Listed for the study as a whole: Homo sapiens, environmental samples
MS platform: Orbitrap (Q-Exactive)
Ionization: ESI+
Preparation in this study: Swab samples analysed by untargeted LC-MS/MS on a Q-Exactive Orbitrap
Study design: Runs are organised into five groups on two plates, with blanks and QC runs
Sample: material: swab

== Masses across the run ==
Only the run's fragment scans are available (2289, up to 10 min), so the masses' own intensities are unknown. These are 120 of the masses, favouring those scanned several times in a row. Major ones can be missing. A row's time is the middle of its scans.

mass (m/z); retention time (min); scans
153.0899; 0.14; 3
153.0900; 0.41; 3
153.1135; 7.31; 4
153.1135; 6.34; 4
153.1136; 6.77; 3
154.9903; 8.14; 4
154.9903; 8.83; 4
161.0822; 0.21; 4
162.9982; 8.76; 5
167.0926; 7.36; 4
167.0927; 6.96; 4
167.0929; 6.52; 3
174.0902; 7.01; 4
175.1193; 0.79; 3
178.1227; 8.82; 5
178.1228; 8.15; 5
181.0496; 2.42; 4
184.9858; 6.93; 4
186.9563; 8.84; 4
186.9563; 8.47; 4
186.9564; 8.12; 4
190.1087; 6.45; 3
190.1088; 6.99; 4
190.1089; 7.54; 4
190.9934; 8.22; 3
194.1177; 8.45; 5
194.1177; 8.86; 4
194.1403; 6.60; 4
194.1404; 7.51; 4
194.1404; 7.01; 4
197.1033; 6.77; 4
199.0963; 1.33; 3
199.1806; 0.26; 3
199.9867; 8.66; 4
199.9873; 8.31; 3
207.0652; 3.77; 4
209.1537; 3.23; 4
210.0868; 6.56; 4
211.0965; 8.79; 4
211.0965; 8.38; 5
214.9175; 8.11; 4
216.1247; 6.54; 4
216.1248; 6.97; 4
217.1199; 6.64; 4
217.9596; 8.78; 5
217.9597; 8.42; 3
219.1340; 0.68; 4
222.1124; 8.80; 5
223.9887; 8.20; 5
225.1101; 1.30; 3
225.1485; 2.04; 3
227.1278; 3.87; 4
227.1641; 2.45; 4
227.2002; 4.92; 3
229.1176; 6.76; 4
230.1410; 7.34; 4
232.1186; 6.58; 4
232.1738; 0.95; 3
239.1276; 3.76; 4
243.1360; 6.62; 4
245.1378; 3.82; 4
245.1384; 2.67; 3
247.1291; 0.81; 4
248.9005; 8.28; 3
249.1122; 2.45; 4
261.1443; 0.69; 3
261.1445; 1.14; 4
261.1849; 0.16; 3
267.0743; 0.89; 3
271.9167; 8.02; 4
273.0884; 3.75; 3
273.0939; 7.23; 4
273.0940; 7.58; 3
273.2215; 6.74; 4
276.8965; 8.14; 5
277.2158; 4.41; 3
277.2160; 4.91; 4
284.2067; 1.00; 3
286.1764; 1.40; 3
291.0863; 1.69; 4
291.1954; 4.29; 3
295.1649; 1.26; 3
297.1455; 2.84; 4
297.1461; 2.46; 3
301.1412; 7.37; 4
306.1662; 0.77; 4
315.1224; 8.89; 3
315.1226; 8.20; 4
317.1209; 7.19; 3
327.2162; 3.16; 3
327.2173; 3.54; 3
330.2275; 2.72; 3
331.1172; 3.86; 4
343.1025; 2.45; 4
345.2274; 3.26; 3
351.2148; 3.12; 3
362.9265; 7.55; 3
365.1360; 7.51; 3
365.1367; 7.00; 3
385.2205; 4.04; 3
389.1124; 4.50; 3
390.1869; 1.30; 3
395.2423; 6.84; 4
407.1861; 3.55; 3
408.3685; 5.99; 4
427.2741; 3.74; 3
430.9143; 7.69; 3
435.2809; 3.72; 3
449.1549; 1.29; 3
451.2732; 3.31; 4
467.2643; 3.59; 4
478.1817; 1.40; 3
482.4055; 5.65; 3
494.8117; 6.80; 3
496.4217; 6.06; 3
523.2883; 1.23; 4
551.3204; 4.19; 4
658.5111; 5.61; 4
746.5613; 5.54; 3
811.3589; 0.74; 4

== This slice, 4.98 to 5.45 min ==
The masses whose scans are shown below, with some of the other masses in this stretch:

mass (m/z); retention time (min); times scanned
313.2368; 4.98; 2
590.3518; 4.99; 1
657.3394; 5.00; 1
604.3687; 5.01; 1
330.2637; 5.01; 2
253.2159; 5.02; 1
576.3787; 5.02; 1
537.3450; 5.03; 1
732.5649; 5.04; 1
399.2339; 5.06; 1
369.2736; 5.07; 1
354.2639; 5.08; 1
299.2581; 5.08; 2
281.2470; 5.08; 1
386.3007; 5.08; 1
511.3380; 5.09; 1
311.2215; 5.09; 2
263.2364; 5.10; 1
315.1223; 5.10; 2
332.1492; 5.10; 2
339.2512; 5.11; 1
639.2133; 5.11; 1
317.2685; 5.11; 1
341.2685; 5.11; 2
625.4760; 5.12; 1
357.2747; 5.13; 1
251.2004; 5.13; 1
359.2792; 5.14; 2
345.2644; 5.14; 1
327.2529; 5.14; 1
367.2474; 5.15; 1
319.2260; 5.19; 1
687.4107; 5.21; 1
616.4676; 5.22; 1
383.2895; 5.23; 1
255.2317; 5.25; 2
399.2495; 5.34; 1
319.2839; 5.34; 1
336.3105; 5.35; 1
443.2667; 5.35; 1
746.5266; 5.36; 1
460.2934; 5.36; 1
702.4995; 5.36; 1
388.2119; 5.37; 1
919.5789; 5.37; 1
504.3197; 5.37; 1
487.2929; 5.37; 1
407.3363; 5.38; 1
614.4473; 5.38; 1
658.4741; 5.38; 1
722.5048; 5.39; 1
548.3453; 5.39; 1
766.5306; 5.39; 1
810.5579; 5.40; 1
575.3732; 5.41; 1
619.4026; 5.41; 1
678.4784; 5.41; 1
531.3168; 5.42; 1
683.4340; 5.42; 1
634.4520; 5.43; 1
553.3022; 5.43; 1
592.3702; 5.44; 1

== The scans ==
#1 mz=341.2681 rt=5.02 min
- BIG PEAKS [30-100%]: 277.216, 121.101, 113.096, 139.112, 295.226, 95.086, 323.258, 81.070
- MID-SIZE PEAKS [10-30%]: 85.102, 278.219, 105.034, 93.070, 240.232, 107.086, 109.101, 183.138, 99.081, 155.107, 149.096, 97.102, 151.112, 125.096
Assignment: Ion C20H37O4+, likely [M+H]+ of C20H36O4; structure open.
Peak formulas, by exact mass: m/z 81.070 C6H9+; m/z 85.102 C6H13+; m/z 93.070 C7H9+; m/z 95.086 C7H11+; m/z 97.102 C7H13+; m/z 99.081 C6H11O+; m/z 105.034 C7H5O+; m/z 107.086 C8H11+; m/z 109.101 C8H13+; m/z 113.096 C7H13O+; m/z 121.101 C9H13+; m/z 125.096 C8H13O+; m/z 139.112 C9H15O+; m/z 149.096 C10H13O+; m/z 151.112 C10H15O+; m/z 155.107 C9H15O2+; m/z 183.138 C11H19O2+; m/z 277.216 C18H29O2+; m/z 295.226 C18H31O3+; m/z 323.258 C20H35O3+

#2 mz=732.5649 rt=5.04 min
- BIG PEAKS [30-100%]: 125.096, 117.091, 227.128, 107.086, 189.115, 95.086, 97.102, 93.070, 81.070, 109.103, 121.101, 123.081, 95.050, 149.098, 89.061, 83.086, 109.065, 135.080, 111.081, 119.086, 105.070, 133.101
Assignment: Fragments with one fitting formula: 133.101 C10H13+, 125.096 C8H13O+, 123.081 C8H11O+, 121.101 C9H13+, 119.086 C9H11+, 117.091 C6H13O2+, 111.081 C7H11O+, 109.065 C7H9O+, 107.086 C8H11+, 105.070 C8H9+, 97.102 C7H13+, 95.086 C7H11+, 95.050 C6H7O+, 93.070 C7H9+, 83.086 C6H11+, 81.070 C6H9+. Candidate ion formulas, none certain: C40H78NO10+ 0.24. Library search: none.

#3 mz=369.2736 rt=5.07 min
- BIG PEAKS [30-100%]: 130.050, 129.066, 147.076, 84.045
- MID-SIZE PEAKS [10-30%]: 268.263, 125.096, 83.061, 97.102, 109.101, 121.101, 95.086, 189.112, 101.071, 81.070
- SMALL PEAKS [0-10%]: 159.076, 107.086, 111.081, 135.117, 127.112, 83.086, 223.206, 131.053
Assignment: The ion is C20H37N2O4+.
Peak formulas, by exact mass: m/z 81.070 C6H9+; m/z 83.061 C4H7N2+; m/z 83.086 C6H11+; m/z 84.045 C4H6NO+; m/z 95.086 C7H11+; m/z 97.102 C7H13+; m/z 101.071 C4H9N2O+; m/z 107.086 C8H11+; m/z 109.101 C8H13+; m/z 111.081 C7H11O+; m/z 121.101 C9H13+; m/z 125.096 C8H13O+; m/z 127.112 C8H15O+; m/z 129.066 C5H9N2O2+; m/z 130.050 C5H8NO3+; m/z 135.117 C10H15+; m/z 147.076 C5H11N2O3+; m/z 159.076 C6H11N2O3+; m/z 189.112 C9H17O4+; m/z 223.206 C15H27O+; m/z 268.263 C17H34NO+

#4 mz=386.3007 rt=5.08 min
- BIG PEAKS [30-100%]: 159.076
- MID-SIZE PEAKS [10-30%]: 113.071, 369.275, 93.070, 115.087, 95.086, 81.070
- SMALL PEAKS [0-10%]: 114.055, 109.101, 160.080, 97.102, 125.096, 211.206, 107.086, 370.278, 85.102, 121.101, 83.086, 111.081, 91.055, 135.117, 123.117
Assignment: Ion C20H40N3O4+, likely [M+H]+ of C20H39N3O4; structure open. Likely class: Carboxylic acids and derivatives.
Candidates for C20H39N3O4 [M+H]+, with the chance of each: Citrulline-C14:0, CCCCCCCCCCCCCC(=O)NC(CCCNC(N)=O)C(=O)O (in silico), p=12%; other, p=88%
Peak formulas, by exact mass: m/z 81.070 C6H9+; m/z 83.086 C6H11+; m/z 85.102 C6H13+; m/z 93.070 C7H9+; m/z 95.086 C7H11+; m/z 97.102 C7H13+; m/z 107.086 C8H11+; m/z 109.101 C8H13+; m/z 111.081 C7H11O+; m/z 113.071 C5H9N2O+; m/z 114.055 C5H8NO2+; m/z 115.087 C5H11N2O+; m/z 121.101 C9H13+; m/z 125.096 C8H13O+; m/z 159.076 C6H11N2O3+; m/z 211.206 C14H27O+; m/z 369.275 C20H37N2O4+

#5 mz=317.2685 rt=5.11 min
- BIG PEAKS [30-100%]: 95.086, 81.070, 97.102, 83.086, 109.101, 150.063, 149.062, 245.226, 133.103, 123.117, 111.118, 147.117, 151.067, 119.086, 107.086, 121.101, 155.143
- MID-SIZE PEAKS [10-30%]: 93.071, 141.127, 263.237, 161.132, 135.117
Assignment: Ion C18H37O4+, likely [M+H]+ of C18H36O4; structure open. Likely class: Fatty Acyls.
Peak formulas, by exact mass: m/z 81.070 C6H9+; m/z 83.086 C6H11+; m/z 95.086 C7H11+; m/z 97.102 C7H13+; m/z 107.086 C8H11+; m/z 109.101 C8H13+; m/z 119.086 C9H11+; m/z 121.101 C9H13+; m/z 123.117 C9H15+; m/z 135.117 C10H15+; m/z 141.127 C9H17O+; m/z 147.117 C11H15+; m/z 155.143 C10H19O+; m/z 161.132 C12H17+; m/z 245.226 C18H29+; m/z 263.237 C18H31O+

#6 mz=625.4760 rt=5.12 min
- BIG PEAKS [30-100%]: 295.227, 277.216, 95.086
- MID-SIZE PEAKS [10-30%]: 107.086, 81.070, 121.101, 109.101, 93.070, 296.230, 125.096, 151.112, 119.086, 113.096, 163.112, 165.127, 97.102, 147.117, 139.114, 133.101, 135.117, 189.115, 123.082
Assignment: Fragments with one fitting formula: 147.117 C11H15+, 135.117 C10H15+, 133.101 C10H13+, 125.096 C8H13O+, 121.101 C9H13+, 119.086 C9H11+, 113.096 C7H13O+, 109.101 C8H13+, 107.086 C8H11+, 97.102 C7H13+, 95.086 C7H11+, 93.070 C7H9+, 81.070 C6H9+. No formula scored well. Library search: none.

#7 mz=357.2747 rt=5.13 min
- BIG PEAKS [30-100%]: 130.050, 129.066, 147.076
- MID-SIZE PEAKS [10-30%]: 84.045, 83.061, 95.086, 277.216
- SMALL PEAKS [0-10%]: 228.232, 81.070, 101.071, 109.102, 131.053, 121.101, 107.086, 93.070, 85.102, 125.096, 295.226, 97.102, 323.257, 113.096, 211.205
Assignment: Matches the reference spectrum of Gln-C14:0. Formula C19H36N2O4, ion [M+H]+, structure CCCCCCCCCCCCCC(=O)NC(CCC(N)=O)C(=O)O. Chain isomers are possible.
Peak formulas, by exact mass: m/z 81.070 C6H9+; m/z 83.061 C4H7N2+; m/z 84.045 C4H6NO+; m/z 85.102 C6H13+; m/z 93.070 C7H9+; m/z 95.086 C7H11+; m/z 97.102 C7H13+; m/z 101.071 C4H9N2O+; m/z 107.086 C8H11+; m/z 109.102 C8H13+; m/z 121.101 C9H13+; m/z 125.096 C8H13O+; m/z 129.066 C5H9N2O2+; m/z 130.050 C5H8NO3+; m/z 147.076 C5H11N2O3+; m/z 211.205 C14H27O+; m/z 228.232 C14H30NO+

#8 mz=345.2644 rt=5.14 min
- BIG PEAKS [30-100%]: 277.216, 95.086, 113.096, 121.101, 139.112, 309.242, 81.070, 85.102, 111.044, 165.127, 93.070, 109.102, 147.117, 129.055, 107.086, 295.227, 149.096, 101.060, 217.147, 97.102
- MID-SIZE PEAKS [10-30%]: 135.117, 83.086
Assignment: Tentatively the lipid FA 18:1;O3 methyl ester (C19H36O5, [M+H]+).
Peak formulas, by exact mass: m/z 81.070 C6H9+; m/z 83.086 C6H11+; m/z 85.102 C6H13+; m/z 93.070 C7H9+; m/z 95.086 C7H11+; m/z 97.102 C7H13+; m/z 101.060 C5H9O2+; m/z 107.086 C8H11+; m/z 109.102 C8H13+; m/z 111.044 C6H7O2+; m/z 113.096 C7H13O+; m/z 121.101 C9H13+; m/z 129.055 C6H9O3+; m/z 135.117 C10H15+; m/z 139.112 C9H15O+; m/z 147.117 C11H15+; m/z 149.096 C10H13O+; m/z 165.127 C11H17O+; m/z 277.216 C18H29O2+; m/z 295.227 C18H31O3+; m/z 309.242 C19H33O3+

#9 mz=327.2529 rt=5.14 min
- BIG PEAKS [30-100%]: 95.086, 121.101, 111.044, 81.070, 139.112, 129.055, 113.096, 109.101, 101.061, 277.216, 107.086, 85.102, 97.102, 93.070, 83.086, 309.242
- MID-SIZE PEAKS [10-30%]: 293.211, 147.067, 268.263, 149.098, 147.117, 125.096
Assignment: Comes out with scan 8, and together they fit one molecule, C19H36O5, as [M+H]+ there and [M+H-H2O]+ here. The ion is then C19H35O4+.
Peak formulas, by exact mass: m/z 81.070 C6H9+; m/z 83.086 C6H11+; m/z 85.102 C6H13+; m/z 93.070 C7H9+; m/z 95.086 C7H11+; m/z 97.102 C7H13+; m/z 107.086 C8H11+; m/z 109.101 C8H13+; m/z 111.044 C6H7O2+; m/z 113.096 C7H13O+; m/z 121.101 C9H13+; m/z 125.096 C8H13O+; m/z 129.055 C6H9O3+; m/z 139.112 C9H15O+; m/z 147.117 C11H15+; m/z 277.216 C18H29O2+; m/z 293.211 C18H29O3+; m/z 309.242 C19H33O3+

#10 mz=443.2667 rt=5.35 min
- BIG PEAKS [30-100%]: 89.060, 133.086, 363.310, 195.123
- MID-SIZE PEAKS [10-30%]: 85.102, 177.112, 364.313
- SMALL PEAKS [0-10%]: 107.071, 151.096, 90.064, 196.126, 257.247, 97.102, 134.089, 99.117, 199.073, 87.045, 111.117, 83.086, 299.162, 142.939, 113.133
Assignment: [M+H]+ of C20H42O8S; probably CCCCCCCCCCCCOCCOCCOCCOCCOS(=O)(=O)O or a near isomer. Likely class: Organic sulfuric acids and derivatives.
Peak formulas, by exact mass: m/z 85.102 C6H13+; m/z 89.060 C4H9O2+; m/z 107.071 C4H11O3+; m/z 133.086 C6H13O3+; m/z 151.096 C6H15O4+; m/z 177.112 C8H17O4+; m/z 195.123 C8H19O5+; m/z 257.247 C16H33O2+; m/z 363.310 C20H43O5+

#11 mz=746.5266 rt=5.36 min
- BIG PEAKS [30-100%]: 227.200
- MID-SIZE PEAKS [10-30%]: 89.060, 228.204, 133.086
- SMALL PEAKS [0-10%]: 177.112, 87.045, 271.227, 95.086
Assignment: [M+NH4]+ of C36H72O14; probably CCCCCCCCCCCC(=O)OCCOCCOCCOCCOCCOCCOCCOCCOCCOCCOCCOCCO or a near isomer.
Peak formulas, by exact mass: m/z 89.060 C4H9O2+; m/z 133.086 C6H13O3+; m/z 227.200 C14H27O2+

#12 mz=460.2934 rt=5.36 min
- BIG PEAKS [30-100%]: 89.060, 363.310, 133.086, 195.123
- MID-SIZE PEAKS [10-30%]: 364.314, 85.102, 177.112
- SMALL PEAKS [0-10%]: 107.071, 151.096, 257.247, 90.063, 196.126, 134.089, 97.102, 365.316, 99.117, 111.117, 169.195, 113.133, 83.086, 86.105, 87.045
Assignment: Elutes with scan 10, and the two masses fit one molecule, C20H42O8S, as [M+H]+ there and [M+NH4]+ here. [M+NH4]+ of C20H42O8S; probably CCCCCCCCCCCCOCCOCCOCCOCCOS(=O)(=O)O or a near isomer. Likely class: Organic sulfuric acids and derivatives.
Peak formulas, by exact mass: m/z 85.102 C6H13+; m/z 89.060 C4H9O2+; m/z 107.071 C4H11O3+; m/z 133.086 C6H13O3+; m/z 151.096 C6H15O4+; m/z 177.112 C8H17O4+; m/z 195.123 C8H19O5+; m/z 257.247 C16H33O2+; m/z 363.310 C20H43O5+

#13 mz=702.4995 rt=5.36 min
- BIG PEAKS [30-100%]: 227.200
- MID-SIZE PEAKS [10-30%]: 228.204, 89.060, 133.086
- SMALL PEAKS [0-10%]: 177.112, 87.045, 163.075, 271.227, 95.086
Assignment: [M+NH4]+ of C34H68O13; probably CCCCCCCCCCCC(=O)OCCOCCOCCOCCOCCOCCOCCOCCOCCOCCOCCO or a near isomer. Likely class: Fatty Acyls.
Peak formulas, by exact mass: m/z 89.060 C4H9O2+; m/z 133.086 C6H13O3+; m/z 227.200 C14H27O2+

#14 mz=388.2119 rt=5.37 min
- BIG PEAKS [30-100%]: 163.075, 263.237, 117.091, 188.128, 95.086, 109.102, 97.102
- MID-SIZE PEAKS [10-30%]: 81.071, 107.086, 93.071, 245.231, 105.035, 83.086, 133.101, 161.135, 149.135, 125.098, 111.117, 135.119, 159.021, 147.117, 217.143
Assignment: Tentative composition C22H30NO5+.
Peak formulas, by exact mass: m/z 81.071 C6H9+; m/z 83.086 C6H11+; m/z 93.071 C7H9+; m/z 95.086 C7H11+; m/z 97.102 C7H13+; m/z 107.086 C8H11+; m/z 109.102 C8H13+; m/z 111.117 C8H15+; m/z 117.091 C6H13O2+; m/z 133.101 C10H13+; m/z 147.117 C11H15+; m/z 163.075 C10H11O2+; m/z 188.128 C9H18NO3+; m/z 217.143 C11H21O4+

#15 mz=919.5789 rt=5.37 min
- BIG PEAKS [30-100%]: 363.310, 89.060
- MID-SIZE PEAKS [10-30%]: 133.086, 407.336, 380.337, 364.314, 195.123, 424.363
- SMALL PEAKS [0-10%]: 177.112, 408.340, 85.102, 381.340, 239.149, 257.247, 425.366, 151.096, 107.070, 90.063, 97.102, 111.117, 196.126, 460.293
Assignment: Fragments with one fitting formula: 133.086 C6H13O3+, 89.060 C4H9O2+, 85.102 C6H13+. No formula scored well. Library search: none.

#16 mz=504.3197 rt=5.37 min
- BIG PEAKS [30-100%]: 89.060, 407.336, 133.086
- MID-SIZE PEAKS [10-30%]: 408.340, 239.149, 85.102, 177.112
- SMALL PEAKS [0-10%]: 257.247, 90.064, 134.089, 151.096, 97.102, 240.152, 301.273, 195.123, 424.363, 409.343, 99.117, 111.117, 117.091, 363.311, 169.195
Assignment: [M+NH4]+ of C22H46O9S; probably C12-alkyl-5-ethoxy-sulfate, CCCCCCCCCCCCOCCOCCOCCOCCOCCOS(=O)(=O)O or a near isomer. Likely class: Organic sulfuric acids and derivatives.
Peak formulas, by exact mass: m/z 85.102 C6H13+; m/z 89.060 C4H9O2+; m/z 133.086 C6H13O3+; m/z 177.112 C8H17O4+; m/z 239.149 C10H23O6+; m/z 257.247 C16H33O2+; m/z 407.336 C22H47O6+

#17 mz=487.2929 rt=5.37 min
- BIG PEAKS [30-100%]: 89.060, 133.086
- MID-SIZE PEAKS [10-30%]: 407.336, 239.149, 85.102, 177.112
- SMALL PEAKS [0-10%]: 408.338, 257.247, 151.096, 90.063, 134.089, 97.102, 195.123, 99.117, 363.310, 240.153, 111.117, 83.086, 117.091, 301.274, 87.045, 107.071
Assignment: Elutes with scan 16, and the two masses fit one molecule, C22H46O9S, as [M+NH4]+ there and [M+H]+ here. [M+H]+ of C22H46O9S; a weak lead is C12-alkyl-5-ethoxy-sulfate, CCCCCCCCCCCCOCCOCCOCCOCCOCCOS(=O)(=O)O or something close to it. Likely class: Organic sulfuric acids and derivatives.
Peak formulas, by exact mass: m/z 85.102 C6H13+; m/z 89.060 C4H9O2+; m/z 133.086 C6H13O3+; m/z 151.096 C6H15O4+; m/z 177.112 C8H17O4+; m/z 239.149 C10H23O6+; m/z 257.247 C16H33O2+; m/z 407.336 C22H47O6+

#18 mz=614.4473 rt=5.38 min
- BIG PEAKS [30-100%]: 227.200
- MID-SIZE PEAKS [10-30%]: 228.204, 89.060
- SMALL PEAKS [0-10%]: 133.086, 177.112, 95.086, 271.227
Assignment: [M+NH4]+ of C30H60O11; a weak lead is CCCCCCCCCCCC(=O)OCCOCCOCCOCCOCCOCCOCCOCCOCCO or something close to it. Likely class: Fatty Acyls.
Peak formulas, by exact mass: m/z 89.060 C4H9O2+; m/z 133.086 C6H13O3+; m/z 227.200 C14H27O2+

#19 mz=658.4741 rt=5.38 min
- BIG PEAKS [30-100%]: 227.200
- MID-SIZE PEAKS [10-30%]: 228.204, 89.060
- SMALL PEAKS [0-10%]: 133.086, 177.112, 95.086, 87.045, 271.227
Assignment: [M+NH4]+ of C32H64O12; a weak lead is CCCCCCCCCCCC(=O)OCCOCCOCCOCCOCCOCCOCCOCCOCCOCCO or something close to it. Likely class: Fatty Acyls.
Peak formulas, by exact mass: m/z 89.060 C4H9O2+; m/z 133.086 C6H13O3+; m/z 227.200 C14H27O2+

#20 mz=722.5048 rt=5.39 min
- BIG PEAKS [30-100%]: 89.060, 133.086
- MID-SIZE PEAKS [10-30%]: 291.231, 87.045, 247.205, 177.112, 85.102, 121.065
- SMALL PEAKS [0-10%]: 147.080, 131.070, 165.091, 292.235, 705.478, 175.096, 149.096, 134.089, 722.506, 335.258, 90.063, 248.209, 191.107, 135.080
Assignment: [M+NH4]+ of C37H68O12; a weak lead is CCCCCCCCCc1ccc(OCCOCCOCCOCCOCCOCCOCCOCCOCCOCCOCCO)cc1 or something close to it.
Candidates for C37H68O12 [M+NH4]+, with the chance of each: CCCCCCCCCc1ccc(OCCOCCOCCOCCOCCOCCOCCOCCOCCOCCOCCO)cc1, p=34%; CCCCCCC(C)(C)c1ccc(OCCOCCOCCOCCOCCOCCOCCOCCOCCOCCOCCO)cc1, p=9%; CCC(C)CCC(CC)c1ccc(OCCOCCOCCOCCOCCOCCOCCOCCOCCOCCOCCO)cc1, p=4%; other, p=53%
Peak formulas, by exact mass: m/z 85.102 C6H13+; m/z 87.045 C4H7O2+; m/z 89.060 C4H9O2+; m/z 121.065 C8H9O+; m/z 131.070 C6H11O3+; m/z 133.086 C6H13O3+; m/z 147.080 C10H11O+; m/z 149.096 C10H13O+; m/z 165.091 C10H13O2+; m/z 175.096 C8H15O4+; m/z 177.112 C8H17O4+; m/z 247.205 C17H27O+; m/z 291.231 C19H31O2+; m/z 335.258 C21H35O3+; m/z 705.478 C37H69O12+; m/z 722.506 C37H72NO12+ (precursor)

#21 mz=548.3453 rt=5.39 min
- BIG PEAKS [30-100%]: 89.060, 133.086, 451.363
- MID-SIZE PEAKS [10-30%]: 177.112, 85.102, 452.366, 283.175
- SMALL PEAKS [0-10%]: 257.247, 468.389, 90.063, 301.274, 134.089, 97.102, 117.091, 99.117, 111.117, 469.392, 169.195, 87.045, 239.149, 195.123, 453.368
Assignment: [M+NH4]+ of C24H50O10S; a weak lead is CCCCCCCCCCCCOCCOCCOCCOCCOCCOCCOS(=O)(=O)O or something close to it.
Peak formulas, by exact mass: m/z 85.102 C6H13+; m/z 89.060 C4H9O2+; m/z 133.086 C6H13O3+; m/z 177.112 C8H17O4+; m/z 257.247 C16H33O2+; m/z 283.175 C12H27O7+; m/z 451.363 C24H51O7+

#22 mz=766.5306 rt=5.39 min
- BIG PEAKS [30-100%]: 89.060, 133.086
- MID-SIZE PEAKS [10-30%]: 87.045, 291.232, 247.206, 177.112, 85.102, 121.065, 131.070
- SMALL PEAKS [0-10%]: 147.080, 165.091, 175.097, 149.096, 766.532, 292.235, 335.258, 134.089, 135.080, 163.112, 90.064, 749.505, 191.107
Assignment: [M+NH4]+ of C39H72O13; a weak lead is CCCCCCCCCc1ccc(OCCOCCOCCOCCOCCOCCOCCOCCOCCOCCOCCOCCO)cc1 or something close to it.
Candidates for C39H72O13 [M+NH4]+, with the chance of each: CCCCCCCCCc1ccc(OCCOCCOCCOCCOCCOCCOCCOCCOCCOCCOCCOCCO)cc1, p=33%; CCCCCCC(C)(C)c1ccc(OCCOCCOCCOCCOCCOCCOCCOCCOCCOCCOCCOCCO)cc1, p=4%; other, p=63%
Peak formulas, by exact mass: m/z 85.102 C6H13+; m/z 87.045 C4H7O2+; m/z 89.060 C4H9O2+; m/z 121.065 C8H9O+; m/z 131.070 C6H11O3+; m/z 133.086 C6H13O3+; m/z 135.080 C9H11O+; m/z 147.080 C10H11O+; m/z 149.096 C10H13O+; m/z 163.112 C11H15O+; m/z 165.091 C10H13O2+; m/z 175.097 C8H15O4+; m/z 177.112 C8H17O4+; m/z 247.206 C17H27O+; m/z 291.232 C19H31O2+; m/z 335.258 C21H35O3+; m/z 766.532 C39H76NO13+ (precursor)

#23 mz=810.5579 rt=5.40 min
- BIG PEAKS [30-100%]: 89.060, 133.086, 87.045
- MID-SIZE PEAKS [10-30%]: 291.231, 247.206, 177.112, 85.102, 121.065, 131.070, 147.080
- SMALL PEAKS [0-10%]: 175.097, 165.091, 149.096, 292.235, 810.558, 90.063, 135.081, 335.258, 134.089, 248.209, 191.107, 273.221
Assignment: [M+NH4]+ of C41H76O14; a weak lead is CCCCCCCCCc1ccc(OCCOCCOCCOCCOCCOCCOCCOCCOCCOCCOCCOCCOCCO)cc1 or something close to it. Likely class: Phenol ethers.
Candidates for C41H76O14 [M+NH4]+, with the chance of each: CCCCCCCCCc1ccc(OCCOCCOCCOCCOCCOCCOCCOCCOCCOCCOCCOCCOCCO)cc1, p=23%; CCCCCCC(C)(C)c1ccc(OCCOCCOCCOCCOCCOCCOCCOCCOCCOCCOCCOCCOCCO)cc1, p=5%; CCC(C)CCC(CC)c1ccc(OCCOCCOCCOCCOCCOCCOCCOCCOCCOCCOCCOCCOCCO)cc1, p=5%; CCCCCC(C)(CC)c1ccc(OCCOCCOCCOCCOCCOCCOCCOCCOCCOCCOCCOCCOCCO)cc1, p=3%; other, p=64%
Peak formulas, by exact mass: m/z 85.102 C6H13+; m/z 87.045 C4H7O2+; m/z 89.060 C4H9O2+; m/z 121.065 C8H9O+; m/z 131.070 C6H11O3+; m/z 133.086 C6H13O3+; m/z 135.081 C9H11O+; m/z 147.080 C10H11O+; m/z 149.096 C10H13O+; m/z 165.091 C10H13O2+; m/z 175.097 C8H15O4+; m/z 177.112 C8H17O4+; m/z 247.206 C17H27O+; m/z 291.231 C19H31O2+; m/z 335.258 C21H35O3+; m/z 810.558 C41H80NO14+ (precursor)

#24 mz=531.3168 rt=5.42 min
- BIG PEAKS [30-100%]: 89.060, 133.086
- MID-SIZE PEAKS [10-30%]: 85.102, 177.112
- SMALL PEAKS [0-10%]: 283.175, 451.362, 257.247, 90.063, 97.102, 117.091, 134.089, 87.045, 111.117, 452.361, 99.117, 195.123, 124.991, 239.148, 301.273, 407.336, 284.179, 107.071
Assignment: Elutes with scan 21, and together they fit one molecule, C24H50O10S, as [M+NH4]+ there and [M+H]+ here. [M+H]+ of C24H50O10S; a weak lead is CCCCCCCCCCCCOCCOCCOCCOCCOCCOCCOS(=O)(=O)O or something close to it.
Peak formulas, by exact mass: m/z 85.102 C6H13+; m/z 89.060 C4H9O2+; m/z 133.086 C6H13O3+; m/z 177.112 C8H17O4+; m/z 257.247 C16H33O2+; m/z 283.175 C12H27O7+; m/z 451.362 C24H51O7+

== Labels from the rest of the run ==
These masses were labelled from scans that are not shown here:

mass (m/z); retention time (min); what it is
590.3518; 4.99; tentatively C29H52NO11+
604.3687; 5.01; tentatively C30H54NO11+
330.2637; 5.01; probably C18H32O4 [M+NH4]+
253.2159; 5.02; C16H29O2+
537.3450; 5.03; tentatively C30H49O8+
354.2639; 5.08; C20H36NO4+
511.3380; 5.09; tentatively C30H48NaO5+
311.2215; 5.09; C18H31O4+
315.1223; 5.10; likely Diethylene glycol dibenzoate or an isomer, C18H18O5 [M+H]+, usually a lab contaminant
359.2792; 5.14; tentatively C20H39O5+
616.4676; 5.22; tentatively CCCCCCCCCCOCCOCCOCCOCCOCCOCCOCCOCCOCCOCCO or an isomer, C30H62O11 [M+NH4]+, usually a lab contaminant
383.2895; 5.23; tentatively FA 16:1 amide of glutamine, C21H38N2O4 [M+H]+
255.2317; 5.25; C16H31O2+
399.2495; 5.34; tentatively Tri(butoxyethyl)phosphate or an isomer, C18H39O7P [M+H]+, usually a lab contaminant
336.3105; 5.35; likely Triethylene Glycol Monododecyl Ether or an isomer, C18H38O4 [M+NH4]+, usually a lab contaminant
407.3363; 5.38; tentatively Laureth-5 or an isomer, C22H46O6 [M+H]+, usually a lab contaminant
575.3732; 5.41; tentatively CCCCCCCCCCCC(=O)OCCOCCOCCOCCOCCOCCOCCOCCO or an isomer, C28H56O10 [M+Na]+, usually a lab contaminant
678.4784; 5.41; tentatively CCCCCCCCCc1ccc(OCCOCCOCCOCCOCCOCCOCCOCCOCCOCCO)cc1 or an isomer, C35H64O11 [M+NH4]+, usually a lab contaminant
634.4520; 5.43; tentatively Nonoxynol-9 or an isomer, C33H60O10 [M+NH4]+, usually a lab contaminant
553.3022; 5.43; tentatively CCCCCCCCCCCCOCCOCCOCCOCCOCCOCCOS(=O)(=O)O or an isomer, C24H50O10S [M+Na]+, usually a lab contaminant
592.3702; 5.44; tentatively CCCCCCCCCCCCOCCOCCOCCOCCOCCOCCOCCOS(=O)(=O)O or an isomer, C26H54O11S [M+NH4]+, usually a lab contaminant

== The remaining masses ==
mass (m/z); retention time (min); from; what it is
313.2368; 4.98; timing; probably [M+H]+ of the molecule that gives 330.2637 (C18H32O4)
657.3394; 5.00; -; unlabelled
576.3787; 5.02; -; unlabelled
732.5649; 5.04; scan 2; unlabelled
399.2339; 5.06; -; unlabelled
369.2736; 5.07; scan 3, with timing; probably [M+H-NH3]+ of the molecule that gives 386.3007 (C20H39N3O4)
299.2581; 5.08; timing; probably [M+H-H2O]+ of the molecule that gives 317.2685 (C18H36O4)
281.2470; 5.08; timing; probably [M+H-2H2O]+ of the molecule that gives 317.2685 (C18H36O4)
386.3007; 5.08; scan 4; probably C20H39N3O4 [M+H]+
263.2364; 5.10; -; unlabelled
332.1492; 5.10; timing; probably [M+NH4]+ of the molecule that gives 315.1223 (likely Diethylene glycol dibenzoate or an isomer), usually a lab contaminant
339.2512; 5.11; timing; probably [M+Na]+ of the molecule that gives 317.2685 (C18H36O4)
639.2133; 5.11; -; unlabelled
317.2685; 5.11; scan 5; probably C18H36O4 [M+H]+
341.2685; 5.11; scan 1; probably C20H36O4 [M+H]+
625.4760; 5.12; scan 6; unlabelled
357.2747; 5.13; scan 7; putatively Gln-C14:0 or an isomer, C19H36N2O4 [M+H]+
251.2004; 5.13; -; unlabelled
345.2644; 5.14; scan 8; tentatively FA 18:1;O3 methyl ester, C19H36O5 [M+H]+
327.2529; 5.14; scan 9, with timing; probably [M+H-H2O]+ of the molecule that gives 345.2644 (tentatively FA 18:1;O3 methyl ester)
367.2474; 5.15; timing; probably [M+Na]+ of the molecule that gives 345.2644 (tentatively FA 18:1;O3 methyl ester)
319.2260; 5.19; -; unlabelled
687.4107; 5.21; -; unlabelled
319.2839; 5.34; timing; probably [M+H]+ of the molecule that gives 336.3105 (likely Triethylene Glycol Monododecyl Ether or an isomer), usually a lab contaminant
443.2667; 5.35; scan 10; likely CCCCCCCCCCCCOCCOCCOCCOCCOS(=O)(=O)O or an isomer, C20H42O8S [M+H]+, usually a lab contaminant
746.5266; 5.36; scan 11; likely CCCCCCCCCCCC(=O)OCCOCCOCCOCCOCCOCCOCCOCCOCCOCCOCCOCCO or an isomer, C36H72O14 [M+NH4]+, usually a lab contaminant
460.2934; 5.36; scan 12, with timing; probably [M+NH4]+ of the molecule that gives 443.2667 (likely CCCCCCCCCCCCOCCOCCOCCOCCOS(=O)(=O)O or an isomer), usually a lab contaminant
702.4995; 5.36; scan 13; likely CCCCCCCCCCCC(=O)OCCOCCOCCOCCOCCOCCOCCOCCOCCOCCOCCO or an isomer, C34H68O13 [M+NH4]+, usually a lab contaminant
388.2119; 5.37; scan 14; tentatively C22H30NO5+
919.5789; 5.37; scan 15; unlabelled
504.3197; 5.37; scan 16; likely C12-alkyl-5-ethoxy-sulfate or an isomer, C22H46O9S [M+NH4]+, usually a lab contaminant
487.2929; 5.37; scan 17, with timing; probably [M+H]+ of the molecule that gives 504.3197 (likely C12-alkyl-5-ethoxy-sulfate or an isomer), usually a lab contaminant
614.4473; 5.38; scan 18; tentatively CCCCCCCCCCCC(=O)OCCOCCOCCOCCOCCOCCOCCOCCOCCO or an isomer, C30H60O11 [M+NH4]+, usually a lab contaminant
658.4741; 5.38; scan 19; tentatively CCCCCCCCCCCC(=O)OCCOCCOCCOCCOCCOCCOCCOCCOCCOCCO or an isomer, C32H64O12 [M+NH4]+, usually a lab contaminant
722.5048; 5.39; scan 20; tentatively CCCCCCCCCc1ccc(OCCOCCOCCOCCOCCOCCOCCOCCOCCOCCOCCO)cc1 or an isomer, C37H68O12 [M+NH4]+, usually a lab contaminant
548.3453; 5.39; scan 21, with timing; probably [M+NH4]+ of the molecule that gives 531.3168 (tentatively CCCCCCCCCCCCOCCOCCOCCOCCOCCOCCOS(=O)(=O)O or an isomer), usually a lab contaminant
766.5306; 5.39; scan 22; tentatively CCCCCCCCCc1ccc(OCCOCCOCCOCCOCCOCCOCCOCCOCCOCCOCCOCCO)cc1 or an isomer, C39H72O13 [M+NH4]+, usually a lab contaminant
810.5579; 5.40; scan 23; tentatively CCCCCCCCCc1ccc(OCCOCCOCCOCCOCCOCCOCCOCCOCCOCCOCCOCCOCCO)cc1 or an isomer, C41H76O14 [M+NH4]+, usually a lab contaminant
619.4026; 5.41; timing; probably [M+Na]+ of the molecule that gives 614.4473 (tentatively CCCCCCCCCCCC(=O)OCCOCCOCCOCCOCCOCCOCCOCCOCCO or an isomer), usually a lab contaminant
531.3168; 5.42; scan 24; tentatively CCCCCCCCCCCCOCCOCCOCCOCCOCCOCCOS(=O)(=O)O or an isomer, C24H50O10S [M+H]+, usually a lab contaminant
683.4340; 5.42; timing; probably [M+Na]+ of the molecule that gives 678.4784 (C35H64O11), usually a lab contaminant

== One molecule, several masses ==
- At 5.01 min, 2 masses probably come from one molecule, C18H32O4: 330.2637 [M+NH4]+ and 313.2368 [M+H]+.
- At 5.08 min, 2 masses probably come from one molecule, C20H39N3O4: 386.3007 [M+H]+ and 369.2736 [M+H-NH3]+.
- At 5.10 min, 2 masses probably come from one molecule, likely Diethylene glycol dibenzoate or an isomer (C18H18O5), usually a lab contaminant: 315.1223 [M+H]+ and 332.1492 [M+NH4]+.
- At 5.11 min, 4 masses probably come from one molecule, C18H36O4: 317.2685 [M+H]+, 339.2512 [M+Na]+, 299.2581 [M+H-H2O]+ and 281.2470 [M+H-2H2O]+.
- At 5.14 min, 3 masses probably come from one molecule, tentatively FA 18:1;O3 methyl ester (C19H36O5): 345.2644 [M+H]+, 367.2474 [M+Na]+ and 327.2529 [M+H-H2O]+.
- At 5.35 min, 2 masses probably come from one molecule, likely Triethylene Glycol Monododecyl Ether or an isomer (C18H38O4), usually a lab contaminant: 336.3105 [M+NH4]+ and 319.2839 [M+H]+.
- At 5.35 min, 2 masses probably come from one molecule, likely CCCCCCCCCCCCOCCOCCOCCOCCOS(=O)(=O)O or an isomer (C20H42O8S), usually a lab contaminant: 443.2667 [M+H]+ and 460.2934 [M+NH4]+.
- At 5.37 min, 2 masses probably come from one molecule, likely C12-alkyl-5-ethoxy-sulfate or an isomer (C22H46O9S), usually a lab contaminant: 504.3197 [M+NH4]+ and 487.2929 [M+H]+.
- At 5.38 min, 2 masses probably come from one molecule, tentatively CCCCCCCCCCCC(=O)OCCOCCOCCOCCOCCOCCOCCOCCOCCO or an isomer (C30H60O11), usually a lab contaminant: 614.4473 [M+NH4]+ and 619.4026 [M+Na]+.
- At 5.41 min, 2 masses probably come from one molecule, tentatively CCCCCCCCCc1ccc(OCCOCCOCCOCCOCCOCCOCCOCCOCCOCCO)cc1 or an isomer (C35H64O11), usually a lab contaminant: 678.4784 [M+NH4]+ and 683.4340 [M+Na]+.
- At 5.42 min, 2 masses probably come from one molecule, tentatively CCCCCCCCCCCCOCCOCCOCCOCCOCCOCCOS(=O)(=O)O or an isomer (C24H50O10S), usually a lab contaminant: 531.3168 [M+H]+ and 548.3453 [M+NH4]+.